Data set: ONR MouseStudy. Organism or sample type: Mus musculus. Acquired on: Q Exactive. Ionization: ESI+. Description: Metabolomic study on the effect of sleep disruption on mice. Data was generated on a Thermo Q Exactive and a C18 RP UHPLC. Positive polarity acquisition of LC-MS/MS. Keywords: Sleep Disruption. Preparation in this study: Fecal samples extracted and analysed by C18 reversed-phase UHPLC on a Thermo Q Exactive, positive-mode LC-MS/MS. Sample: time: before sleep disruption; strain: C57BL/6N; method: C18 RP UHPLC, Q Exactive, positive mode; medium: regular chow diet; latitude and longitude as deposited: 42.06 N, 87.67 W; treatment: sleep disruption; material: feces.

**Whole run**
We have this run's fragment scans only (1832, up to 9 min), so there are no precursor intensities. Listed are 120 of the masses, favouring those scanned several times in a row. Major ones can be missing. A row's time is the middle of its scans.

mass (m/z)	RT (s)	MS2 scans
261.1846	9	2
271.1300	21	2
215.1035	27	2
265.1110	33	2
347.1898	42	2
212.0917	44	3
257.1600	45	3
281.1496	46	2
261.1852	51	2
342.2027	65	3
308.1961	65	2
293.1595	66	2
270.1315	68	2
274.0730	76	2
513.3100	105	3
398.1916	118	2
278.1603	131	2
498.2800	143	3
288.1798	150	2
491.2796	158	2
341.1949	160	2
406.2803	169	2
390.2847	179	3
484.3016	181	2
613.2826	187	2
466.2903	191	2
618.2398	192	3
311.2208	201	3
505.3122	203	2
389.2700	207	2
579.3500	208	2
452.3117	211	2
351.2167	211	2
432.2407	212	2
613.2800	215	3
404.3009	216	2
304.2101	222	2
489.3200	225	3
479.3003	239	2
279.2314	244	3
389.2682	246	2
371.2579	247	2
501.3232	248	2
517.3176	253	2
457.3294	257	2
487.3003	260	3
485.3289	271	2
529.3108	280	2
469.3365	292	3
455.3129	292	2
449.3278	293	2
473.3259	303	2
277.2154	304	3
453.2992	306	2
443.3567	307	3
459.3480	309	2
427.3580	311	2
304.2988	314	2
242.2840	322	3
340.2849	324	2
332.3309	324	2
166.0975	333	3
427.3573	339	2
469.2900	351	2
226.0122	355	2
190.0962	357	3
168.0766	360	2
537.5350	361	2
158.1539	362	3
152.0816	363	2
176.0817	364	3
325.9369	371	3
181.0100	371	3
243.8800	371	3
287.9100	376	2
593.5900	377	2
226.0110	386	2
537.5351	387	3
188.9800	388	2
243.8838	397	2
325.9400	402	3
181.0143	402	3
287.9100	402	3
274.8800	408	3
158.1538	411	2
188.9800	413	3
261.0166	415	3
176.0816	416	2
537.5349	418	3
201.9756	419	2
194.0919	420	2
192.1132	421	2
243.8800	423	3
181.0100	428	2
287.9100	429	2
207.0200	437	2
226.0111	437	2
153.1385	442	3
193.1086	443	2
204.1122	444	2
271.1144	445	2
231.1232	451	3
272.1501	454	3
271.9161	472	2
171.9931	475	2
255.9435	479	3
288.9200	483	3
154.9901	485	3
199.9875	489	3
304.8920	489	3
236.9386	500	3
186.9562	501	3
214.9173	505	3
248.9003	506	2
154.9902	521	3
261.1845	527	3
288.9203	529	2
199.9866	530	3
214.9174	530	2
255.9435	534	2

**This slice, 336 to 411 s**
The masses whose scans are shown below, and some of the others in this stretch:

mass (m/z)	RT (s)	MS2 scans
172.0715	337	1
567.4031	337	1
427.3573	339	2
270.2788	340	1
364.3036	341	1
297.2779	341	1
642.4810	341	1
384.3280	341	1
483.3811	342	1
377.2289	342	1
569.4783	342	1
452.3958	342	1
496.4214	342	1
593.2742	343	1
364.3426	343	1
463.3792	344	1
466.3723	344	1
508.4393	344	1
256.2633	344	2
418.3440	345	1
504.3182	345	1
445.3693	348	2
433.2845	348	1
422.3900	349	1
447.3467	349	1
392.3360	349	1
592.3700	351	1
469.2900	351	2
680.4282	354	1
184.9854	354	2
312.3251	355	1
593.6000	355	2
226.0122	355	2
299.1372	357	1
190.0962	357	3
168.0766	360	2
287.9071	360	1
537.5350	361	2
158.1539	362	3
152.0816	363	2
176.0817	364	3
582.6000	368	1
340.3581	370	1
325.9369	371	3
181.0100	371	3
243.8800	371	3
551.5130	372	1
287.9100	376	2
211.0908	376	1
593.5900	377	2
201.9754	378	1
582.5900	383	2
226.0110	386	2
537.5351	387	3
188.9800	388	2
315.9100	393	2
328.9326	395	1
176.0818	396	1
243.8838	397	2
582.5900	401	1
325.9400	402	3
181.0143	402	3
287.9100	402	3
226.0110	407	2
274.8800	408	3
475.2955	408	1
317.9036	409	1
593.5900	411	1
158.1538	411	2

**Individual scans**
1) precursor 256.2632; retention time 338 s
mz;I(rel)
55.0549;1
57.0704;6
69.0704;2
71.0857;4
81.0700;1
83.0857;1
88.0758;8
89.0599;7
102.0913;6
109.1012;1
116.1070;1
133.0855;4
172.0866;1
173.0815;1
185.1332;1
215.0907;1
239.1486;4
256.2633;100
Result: [M+H]+ of C16H33NO; probably Palmitamide, CCCCCCCCCCCCCCCC(N)=O or a near isomer.

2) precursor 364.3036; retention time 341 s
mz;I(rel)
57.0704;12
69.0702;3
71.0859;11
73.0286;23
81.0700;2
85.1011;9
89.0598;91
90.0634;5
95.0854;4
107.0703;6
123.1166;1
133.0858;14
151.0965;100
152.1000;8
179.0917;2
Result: [M+NH4]+ of C19H38O5; probably 2-[2-(2-dodecoxyethoxy)ethoxy]ethyl formate, CCCCCCCCCCCCOCCOCCOCCOC=O or a near isomer.

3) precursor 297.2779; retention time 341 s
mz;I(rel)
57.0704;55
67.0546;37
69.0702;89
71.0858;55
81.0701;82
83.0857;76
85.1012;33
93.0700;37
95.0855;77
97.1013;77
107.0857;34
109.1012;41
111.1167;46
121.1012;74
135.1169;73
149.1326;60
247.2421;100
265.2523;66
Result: Tentatively the lipid FA 18:1 methyl ester (C19H36O2, [M+H]+).

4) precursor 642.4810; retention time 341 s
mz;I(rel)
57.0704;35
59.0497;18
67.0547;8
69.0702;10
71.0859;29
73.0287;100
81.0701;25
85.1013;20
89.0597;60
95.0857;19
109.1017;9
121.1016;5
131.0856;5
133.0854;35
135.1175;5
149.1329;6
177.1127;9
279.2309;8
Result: Likely formula C32H64O11 ([M+NH4]+, ion C32H68NO11+). This scan alone may not settle the call.
Possible structures for C32H64O11 [M+NH4]+ (probability): CCCCCCCCCCCCCOCCOCCOCCOCCOCCOCCOCCOCCOCCOC=O (in silico), p=0.12 | CCCCCCCCCCCCCOCCOCCOCCOCCOCCOCCOCCOCCOCCC(=O)O, p=0.04 | other, p=0.84

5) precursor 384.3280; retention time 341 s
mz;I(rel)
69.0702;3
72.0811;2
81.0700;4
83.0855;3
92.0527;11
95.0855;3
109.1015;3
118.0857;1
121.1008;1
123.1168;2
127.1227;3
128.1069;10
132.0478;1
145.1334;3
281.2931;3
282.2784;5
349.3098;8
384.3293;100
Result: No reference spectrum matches. No formula scored well. Small ions: 127.1227 C7H15N2+, 109.1015 C8H13+, 95.0855 C7H11+, 81.0700 C6H9+, 69.0702 C5H9+.

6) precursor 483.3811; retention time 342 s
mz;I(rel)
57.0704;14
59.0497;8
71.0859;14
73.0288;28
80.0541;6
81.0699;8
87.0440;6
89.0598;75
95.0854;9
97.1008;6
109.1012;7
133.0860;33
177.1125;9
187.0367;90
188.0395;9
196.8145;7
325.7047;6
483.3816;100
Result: Likely formula C30H52O3 ([M+Na]+, ion C30H52NaO3+). This scan alone may not settle the call.

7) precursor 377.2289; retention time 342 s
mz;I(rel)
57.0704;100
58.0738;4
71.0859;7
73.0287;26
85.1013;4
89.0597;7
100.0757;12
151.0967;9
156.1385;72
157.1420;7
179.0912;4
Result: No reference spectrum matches. Formula candidates: C17H33N2O7+ 0.20. Small ions: 89.0597 C4H9O2+, 73.0287 C3H5O2+, 71.0859 C5H11+, 57.0704 C4H9+.

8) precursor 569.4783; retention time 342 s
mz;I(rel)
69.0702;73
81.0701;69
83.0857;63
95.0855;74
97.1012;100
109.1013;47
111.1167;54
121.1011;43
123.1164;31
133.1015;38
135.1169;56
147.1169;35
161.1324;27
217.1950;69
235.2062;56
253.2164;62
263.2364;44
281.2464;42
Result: Likely formula C34H64O6 ([M+H]+, ion C34H65O6+).

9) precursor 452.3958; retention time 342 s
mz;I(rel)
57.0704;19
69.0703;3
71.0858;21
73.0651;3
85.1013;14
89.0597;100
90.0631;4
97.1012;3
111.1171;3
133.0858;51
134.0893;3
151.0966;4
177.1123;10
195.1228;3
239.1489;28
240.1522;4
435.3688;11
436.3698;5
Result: Tentatively CCCCCCCCCCCCCCOCCOCCOCCOCCOCCO or a related isomer (C24H50O6, [M+NH4]+).

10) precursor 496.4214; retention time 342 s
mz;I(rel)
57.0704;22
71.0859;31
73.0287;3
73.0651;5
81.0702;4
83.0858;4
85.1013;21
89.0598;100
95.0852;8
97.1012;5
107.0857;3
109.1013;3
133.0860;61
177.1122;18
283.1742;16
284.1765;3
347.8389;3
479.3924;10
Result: Tentatively 3,6,9,12,15,18-Hexaoxadotriacontan-1-ol, CCCCCCCCCCCCCCOCCOCCOCCOCCOCCOCCO or a related isomer (C26H54O7, [M+NH4]+).

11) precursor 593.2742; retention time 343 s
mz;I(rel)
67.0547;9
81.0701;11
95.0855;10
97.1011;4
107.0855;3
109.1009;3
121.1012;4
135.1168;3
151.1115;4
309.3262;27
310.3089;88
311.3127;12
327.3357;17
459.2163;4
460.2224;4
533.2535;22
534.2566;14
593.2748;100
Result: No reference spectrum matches. No formula scored well. Mass differences fit C2H4O2 to 533.2535. Small ions: 95.0855 C7H11+, 81.0701 C6H9+, 67.0547 C5H7+.

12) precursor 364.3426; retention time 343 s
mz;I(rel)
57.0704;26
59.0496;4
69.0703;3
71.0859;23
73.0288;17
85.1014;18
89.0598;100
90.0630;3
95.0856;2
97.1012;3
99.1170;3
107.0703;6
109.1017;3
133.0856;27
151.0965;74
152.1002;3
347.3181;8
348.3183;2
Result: Tentatively 2-[2-(2-tetradecoxyethoxy)ethoxy]ethanol, CCCCCCCCCCCCCCOCCOCCOCCO or a related isomer (C20H42O4, [M+NH4]+). Likely class: Organooxygen compounds.

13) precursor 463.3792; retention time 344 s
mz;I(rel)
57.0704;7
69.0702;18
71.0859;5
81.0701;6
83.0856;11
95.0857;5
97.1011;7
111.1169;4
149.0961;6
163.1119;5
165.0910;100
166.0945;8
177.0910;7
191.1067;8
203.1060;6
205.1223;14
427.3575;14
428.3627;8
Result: Tentatively Cc1c(C)c2c(c(C)c1O)CCC(C)(CCCC(C)CCCC(C)(O)CCCC(C)(C)O)O2 or a related isomer (C29H50O4, [M+H]+). Likely class: Prenol lipids.
Possible structures for C29H50O4 [M+H]+ (probability): Cc1c(C)c2c(c(C)c1O)CCC(C)(CCCC(C)CCCC(C)(O)CCCC(C)(C)O)O2, p=0.15 | Cc1c(C)c2c(c(C)c1O)CCC(C)(CCCC(C)CC(O)CC(C)CCCC(C)(C)O)O2, p=0.05 | other, p=0.80

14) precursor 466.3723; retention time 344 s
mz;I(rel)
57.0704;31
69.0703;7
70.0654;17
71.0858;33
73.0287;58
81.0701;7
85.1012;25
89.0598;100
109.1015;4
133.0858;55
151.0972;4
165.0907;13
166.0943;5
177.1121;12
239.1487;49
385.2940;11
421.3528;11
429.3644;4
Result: Likely formula C24H48O7 ([M+NH4]+, ion C24H52NO7+). This scan alone may not settle the call.
Possible structures for C24H48O7 [M+NH4]+ (probability): CCCCCCCCCCCCCC(=O)OCCOCCOCCOCCOCCO, p=0.06 | CCCCCCCCCCCCCOCCOCCOCCOCCOCCOC=O (in silico), p=0.05 | CCCCCCCCCCCCOCCOCCOCCOCCOCCOC(C)=O, p=0.03 | other, p=0.86

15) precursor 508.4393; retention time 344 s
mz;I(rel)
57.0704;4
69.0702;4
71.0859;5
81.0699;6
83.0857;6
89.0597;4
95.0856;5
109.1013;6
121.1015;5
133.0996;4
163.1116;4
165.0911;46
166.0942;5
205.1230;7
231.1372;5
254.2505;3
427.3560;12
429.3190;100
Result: Best ion formula, uncertain: C31H58NO4+. This scan alone may not settle the call. Much of the strong signal is not assigned to this ion.

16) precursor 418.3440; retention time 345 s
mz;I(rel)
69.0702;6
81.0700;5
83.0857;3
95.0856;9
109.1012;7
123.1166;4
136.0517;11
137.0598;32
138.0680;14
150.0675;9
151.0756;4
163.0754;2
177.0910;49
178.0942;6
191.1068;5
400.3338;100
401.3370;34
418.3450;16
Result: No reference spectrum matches. No formula scored well. Mass differences fit H2O to 400.3338. Small ions: 109.1012 C8H13+, 95.0856 C7H11+, 81.0700 C6H9+, 69.0702 C5H9+.

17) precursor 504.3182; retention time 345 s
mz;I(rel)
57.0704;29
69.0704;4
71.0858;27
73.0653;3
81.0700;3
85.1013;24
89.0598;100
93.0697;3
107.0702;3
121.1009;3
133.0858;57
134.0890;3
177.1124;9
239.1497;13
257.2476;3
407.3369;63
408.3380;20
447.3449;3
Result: [M+NH4]+ of C22H46O9S; probably C12-alkyl-5-ethoxy-sulfate, CCCCCCCCCCCCOCCOCCOCCOCCOCCOS(=O)(=O)O or a near isomer.

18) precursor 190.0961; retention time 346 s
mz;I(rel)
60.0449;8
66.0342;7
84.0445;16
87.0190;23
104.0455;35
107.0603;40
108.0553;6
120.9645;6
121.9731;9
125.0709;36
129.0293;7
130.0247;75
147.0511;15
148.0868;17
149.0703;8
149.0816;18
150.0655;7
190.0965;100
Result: Likely formula C10H11N3O ([M+H]+, ion C10H12N3O+).

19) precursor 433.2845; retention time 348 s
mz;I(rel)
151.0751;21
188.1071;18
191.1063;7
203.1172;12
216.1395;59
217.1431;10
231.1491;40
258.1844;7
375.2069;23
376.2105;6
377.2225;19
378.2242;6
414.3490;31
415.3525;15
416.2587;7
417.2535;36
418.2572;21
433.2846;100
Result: Best ion formula, uncertain: C28H37N2O2+. The call may need more than this one scan.
Possible structures for C28H36N2O2 [M+H]+ (probability): CCOc1ccc2c(c1)C(C)=CC(C)(C)N2c1cc(OCC)cc2c1NC(C)(C)C=C2C, p=0.42 | other, p=0.58

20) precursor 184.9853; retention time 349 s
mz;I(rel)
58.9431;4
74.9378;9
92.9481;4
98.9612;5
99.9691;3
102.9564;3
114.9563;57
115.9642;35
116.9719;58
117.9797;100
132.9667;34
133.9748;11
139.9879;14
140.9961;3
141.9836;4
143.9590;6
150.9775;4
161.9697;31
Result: Likely inorganic or metal-containing ion.

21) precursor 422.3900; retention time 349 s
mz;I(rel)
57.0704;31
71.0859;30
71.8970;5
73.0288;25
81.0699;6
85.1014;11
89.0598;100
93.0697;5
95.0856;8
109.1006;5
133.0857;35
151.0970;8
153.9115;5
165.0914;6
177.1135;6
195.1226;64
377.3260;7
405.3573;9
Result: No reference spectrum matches. No formula scored well. Small ions: 89.0598 C4H9O2+, 85.1014 C6H13+, 73.0288 C3H5O2+, 71.0859 C5H11+, 57.0704 C4H9+. Possible markers: 89.0598 (polyethylene glycol unit).

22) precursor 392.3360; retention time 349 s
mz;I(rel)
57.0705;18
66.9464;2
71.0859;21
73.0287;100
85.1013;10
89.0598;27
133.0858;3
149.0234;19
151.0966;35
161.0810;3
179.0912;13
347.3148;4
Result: Likely formula C21H42O5 ([M+NH4]+, ion C21H46NO5+).
Possible structures for C21H42O5 [M+NH4]+ (probability): CCCCCCCCCCCCCCOCCOCCOCCOC=O (in silico), p=0.19 | other, p=0.81

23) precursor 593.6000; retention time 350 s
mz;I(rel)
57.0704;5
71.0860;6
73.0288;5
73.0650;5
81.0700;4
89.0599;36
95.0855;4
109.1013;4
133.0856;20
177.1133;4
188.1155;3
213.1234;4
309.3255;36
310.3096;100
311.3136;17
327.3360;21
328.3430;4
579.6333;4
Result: Tentatively CCCCCCCCCCCCCCCCCC(=O)NCCNC(=O)CCCCCCCCCCCCCCCCC or a related isomer (C38H76N2O2, [M+H]+).

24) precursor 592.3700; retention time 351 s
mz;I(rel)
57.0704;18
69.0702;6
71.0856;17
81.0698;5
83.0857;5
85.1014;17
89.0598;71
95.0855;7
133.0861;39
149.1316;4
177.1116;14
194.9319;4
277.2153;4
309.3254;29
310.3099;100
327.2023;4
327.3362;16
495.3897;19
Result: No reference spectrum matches. No formula scored well. Small ions: 95.0855 C7H11+, 89.0598 C4H9O2+, 85.1014 C6H13+, 71.0856 C5H11+, 57.0704 C4H9+. Possible markers: 89.0598 (polyethylene glycol unit).

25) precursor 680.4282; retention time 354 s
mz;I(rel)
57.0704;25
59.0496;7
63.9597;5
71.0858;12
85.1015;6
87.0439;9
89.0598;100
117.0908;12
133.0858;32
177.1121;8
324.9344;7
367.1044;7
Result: Tentatively CCCCCCCCCCCCOCCOCCOCCOCCOCCOCCOCCOCCOCCOS(=O)(=O)O or a related isomer (C30H62O13S, [M+NH4]+). Likely class: Organic sulfuric acids and derivatives.

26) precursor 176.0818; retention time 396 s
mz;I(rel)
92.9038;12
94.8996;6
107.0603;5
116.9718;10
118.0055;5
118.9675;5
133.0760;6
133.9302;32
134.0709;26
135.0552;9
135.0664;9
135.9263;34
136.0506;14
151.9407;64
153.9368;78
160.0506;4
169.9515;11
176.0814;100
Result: Best ion formula, uncertain: C9H10N3O+. Much of the strong signal is not assigned to this ion.

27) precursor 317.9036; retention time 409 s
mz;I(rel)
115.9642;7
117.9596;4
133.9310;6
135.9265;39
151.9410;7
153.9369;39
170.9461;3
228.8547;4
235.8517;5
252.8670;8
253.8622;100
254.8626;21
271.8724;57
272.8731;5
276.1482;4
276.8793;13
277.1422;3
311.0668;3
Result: Likely inorganic or metal-containing ion.

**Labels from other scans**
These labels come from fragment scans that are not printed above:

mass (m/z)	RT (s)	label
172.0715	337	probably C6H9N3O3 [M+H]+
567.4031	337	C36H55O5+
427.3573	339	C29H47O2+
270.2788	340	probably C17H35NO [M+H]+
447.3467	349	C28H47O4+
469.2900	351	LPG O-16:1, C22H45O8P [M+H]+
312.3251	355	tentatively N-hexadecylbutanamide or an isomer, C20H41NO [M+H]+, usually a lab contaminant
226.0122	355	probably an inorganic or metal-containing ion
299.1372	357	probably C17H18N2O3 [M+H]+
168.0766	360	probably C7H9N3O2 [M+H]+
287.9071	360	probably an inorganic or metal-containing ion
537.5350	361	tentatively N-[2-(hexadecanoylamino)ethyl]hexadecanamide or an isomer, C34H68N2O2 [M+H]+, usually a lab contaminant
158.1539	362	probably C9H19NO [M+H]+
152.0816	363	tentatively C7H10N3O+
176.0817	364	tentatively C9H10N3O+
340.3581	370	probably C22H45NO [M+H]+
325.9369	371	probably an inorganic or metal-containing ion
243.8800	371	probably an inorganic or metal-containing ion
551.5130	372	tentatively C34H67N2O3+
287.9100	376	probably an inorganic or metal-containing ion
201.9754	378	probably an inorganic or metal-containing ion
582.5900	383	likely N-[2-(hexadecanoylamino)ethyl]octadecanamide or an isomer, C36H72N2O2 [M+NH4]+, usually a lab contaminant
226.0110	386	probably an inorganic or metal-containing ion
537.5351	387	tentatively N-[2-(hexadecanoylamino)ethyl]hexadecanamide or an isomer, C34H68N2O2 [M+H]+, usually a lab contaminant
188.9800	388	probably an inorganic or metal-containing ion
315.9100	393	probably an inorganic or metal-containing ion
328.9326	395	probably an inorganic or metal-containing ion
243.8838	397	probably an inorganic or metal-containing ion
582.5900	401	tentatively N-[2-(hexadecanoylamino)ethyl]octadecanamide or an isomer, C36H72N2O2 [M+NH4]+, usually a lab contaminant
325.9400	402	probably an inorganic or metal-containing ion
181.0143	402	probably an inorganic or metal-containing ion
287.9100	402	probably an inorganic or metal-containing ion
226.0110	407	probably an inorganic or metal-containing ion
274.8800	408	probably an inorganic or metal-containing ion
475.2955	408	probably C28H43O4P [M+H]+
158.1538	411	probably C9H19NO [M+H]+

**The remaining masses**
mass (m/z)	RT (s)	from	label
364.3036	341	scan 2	likely 2-[2-(2-dodecoxyethoxy)ethoxy]ethyl formate or an isomer, C19H38O5 [M+NH4]+, usually a lab contaminant
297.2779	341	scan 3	tentatively FA 18:1 methyl ester, C19H36O2 [M+H]+
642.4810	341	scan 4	probably C32H64O11 [M+NH4]+
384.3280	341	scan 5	unknown
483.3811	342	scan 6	probably C30H52O3 [M+Na]+
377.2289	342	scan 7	unknown
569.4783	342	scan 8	probably C34H64O6 [M+H]+
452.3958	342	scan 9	tentatively CCCCCCCCCCCCCCOCCOCCOCCOCCOCCO or an isomer, C24H50O6 [M+NH4]+, usually a lab contaminant
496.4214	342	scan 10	tentatively 3,6,9,12,15,18-Hexaoxadotriacontan-1-ol or an isomer, C26H54O7 [M+NH4]+, usually a lab contaminant
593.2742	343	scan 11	unknown
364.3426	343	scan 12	tentatively 2-[2-(2-tetradecoxyethoxy)ethoxy]ethanol or an isomer, C20H42O4 [M+NH4]+, usually a lab contaminant
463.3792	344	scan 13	tentatively Cc1c(C)c2c(c(C)c1O)CCC(C)(CCCC(C)CCCC(C)(O)CCCC(C)(C)O)O2 or an isomer, C29H50O4 [M+H]+
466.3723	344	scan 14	probably C24H48O7 [M+NH4]+
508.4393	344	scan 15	tentatively C31H58NO4+ (the spectrum may be mixed)
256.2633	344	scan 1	likely Palmitamide or an isomer, C16H33NO [M+H]+, usually a lab contaminant
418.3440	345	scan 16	unknown
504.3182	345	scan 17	likely C12-alkyl-5-ethoxy-sulfate or an isomer, C22H46O9S [M+NH4]+, usually a lab contaminant
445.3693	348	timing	probably [M+H-H2O]+ of the molecule that gives 463.3792 (C29H50O4)
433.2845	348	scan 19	tentatively C28H37N2O2+
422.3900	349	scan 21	unknown
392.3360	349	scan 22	probably C21H42O5 [M+NH4]+
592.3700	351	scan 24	unknown
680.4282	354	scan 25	tentatively CCCCCCCCCCCCOCCOCCOCCOCCOCCOCCOCCOCCOCCOS(=O)(=O)O or an isomer, C30H62O13S [M+NH4]+, usually a lab contaminant
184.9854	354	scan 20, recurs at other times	probably an inorganic or metal-containing ion (perhaps background, or a peak's tail)
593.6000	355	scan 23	tentatively CCCCCCCCCCCCCCCCCC(=O)NCCNC(=O)CCCCCCCCCCCCCCCCC or an isomer, C38H76N2O2 [M+H]+, usually a lab contaminant
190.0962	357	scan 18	probably C10H11N3O [M+H]+
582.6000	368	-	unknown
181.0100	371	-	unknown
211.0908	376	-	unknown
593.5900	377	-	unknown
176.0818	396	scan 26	tentatively C9H10N3O+ (the spectrum may be mixed)
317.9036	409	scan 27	probably an inorganic or metal-containing ion
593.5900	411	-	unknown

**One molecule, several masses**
- At 344 s, 2 masses probably come from one molecule, tentatively Cc1c(C)c2c(c(C)c1O)CCC(C)(CCCC(C)CCCC(C)(O)CCCC(C)(C)O)O2 or an isomer (C29H50O4): 463.3792 [M+H]+ and 445.3693 [M+H-H2O]+.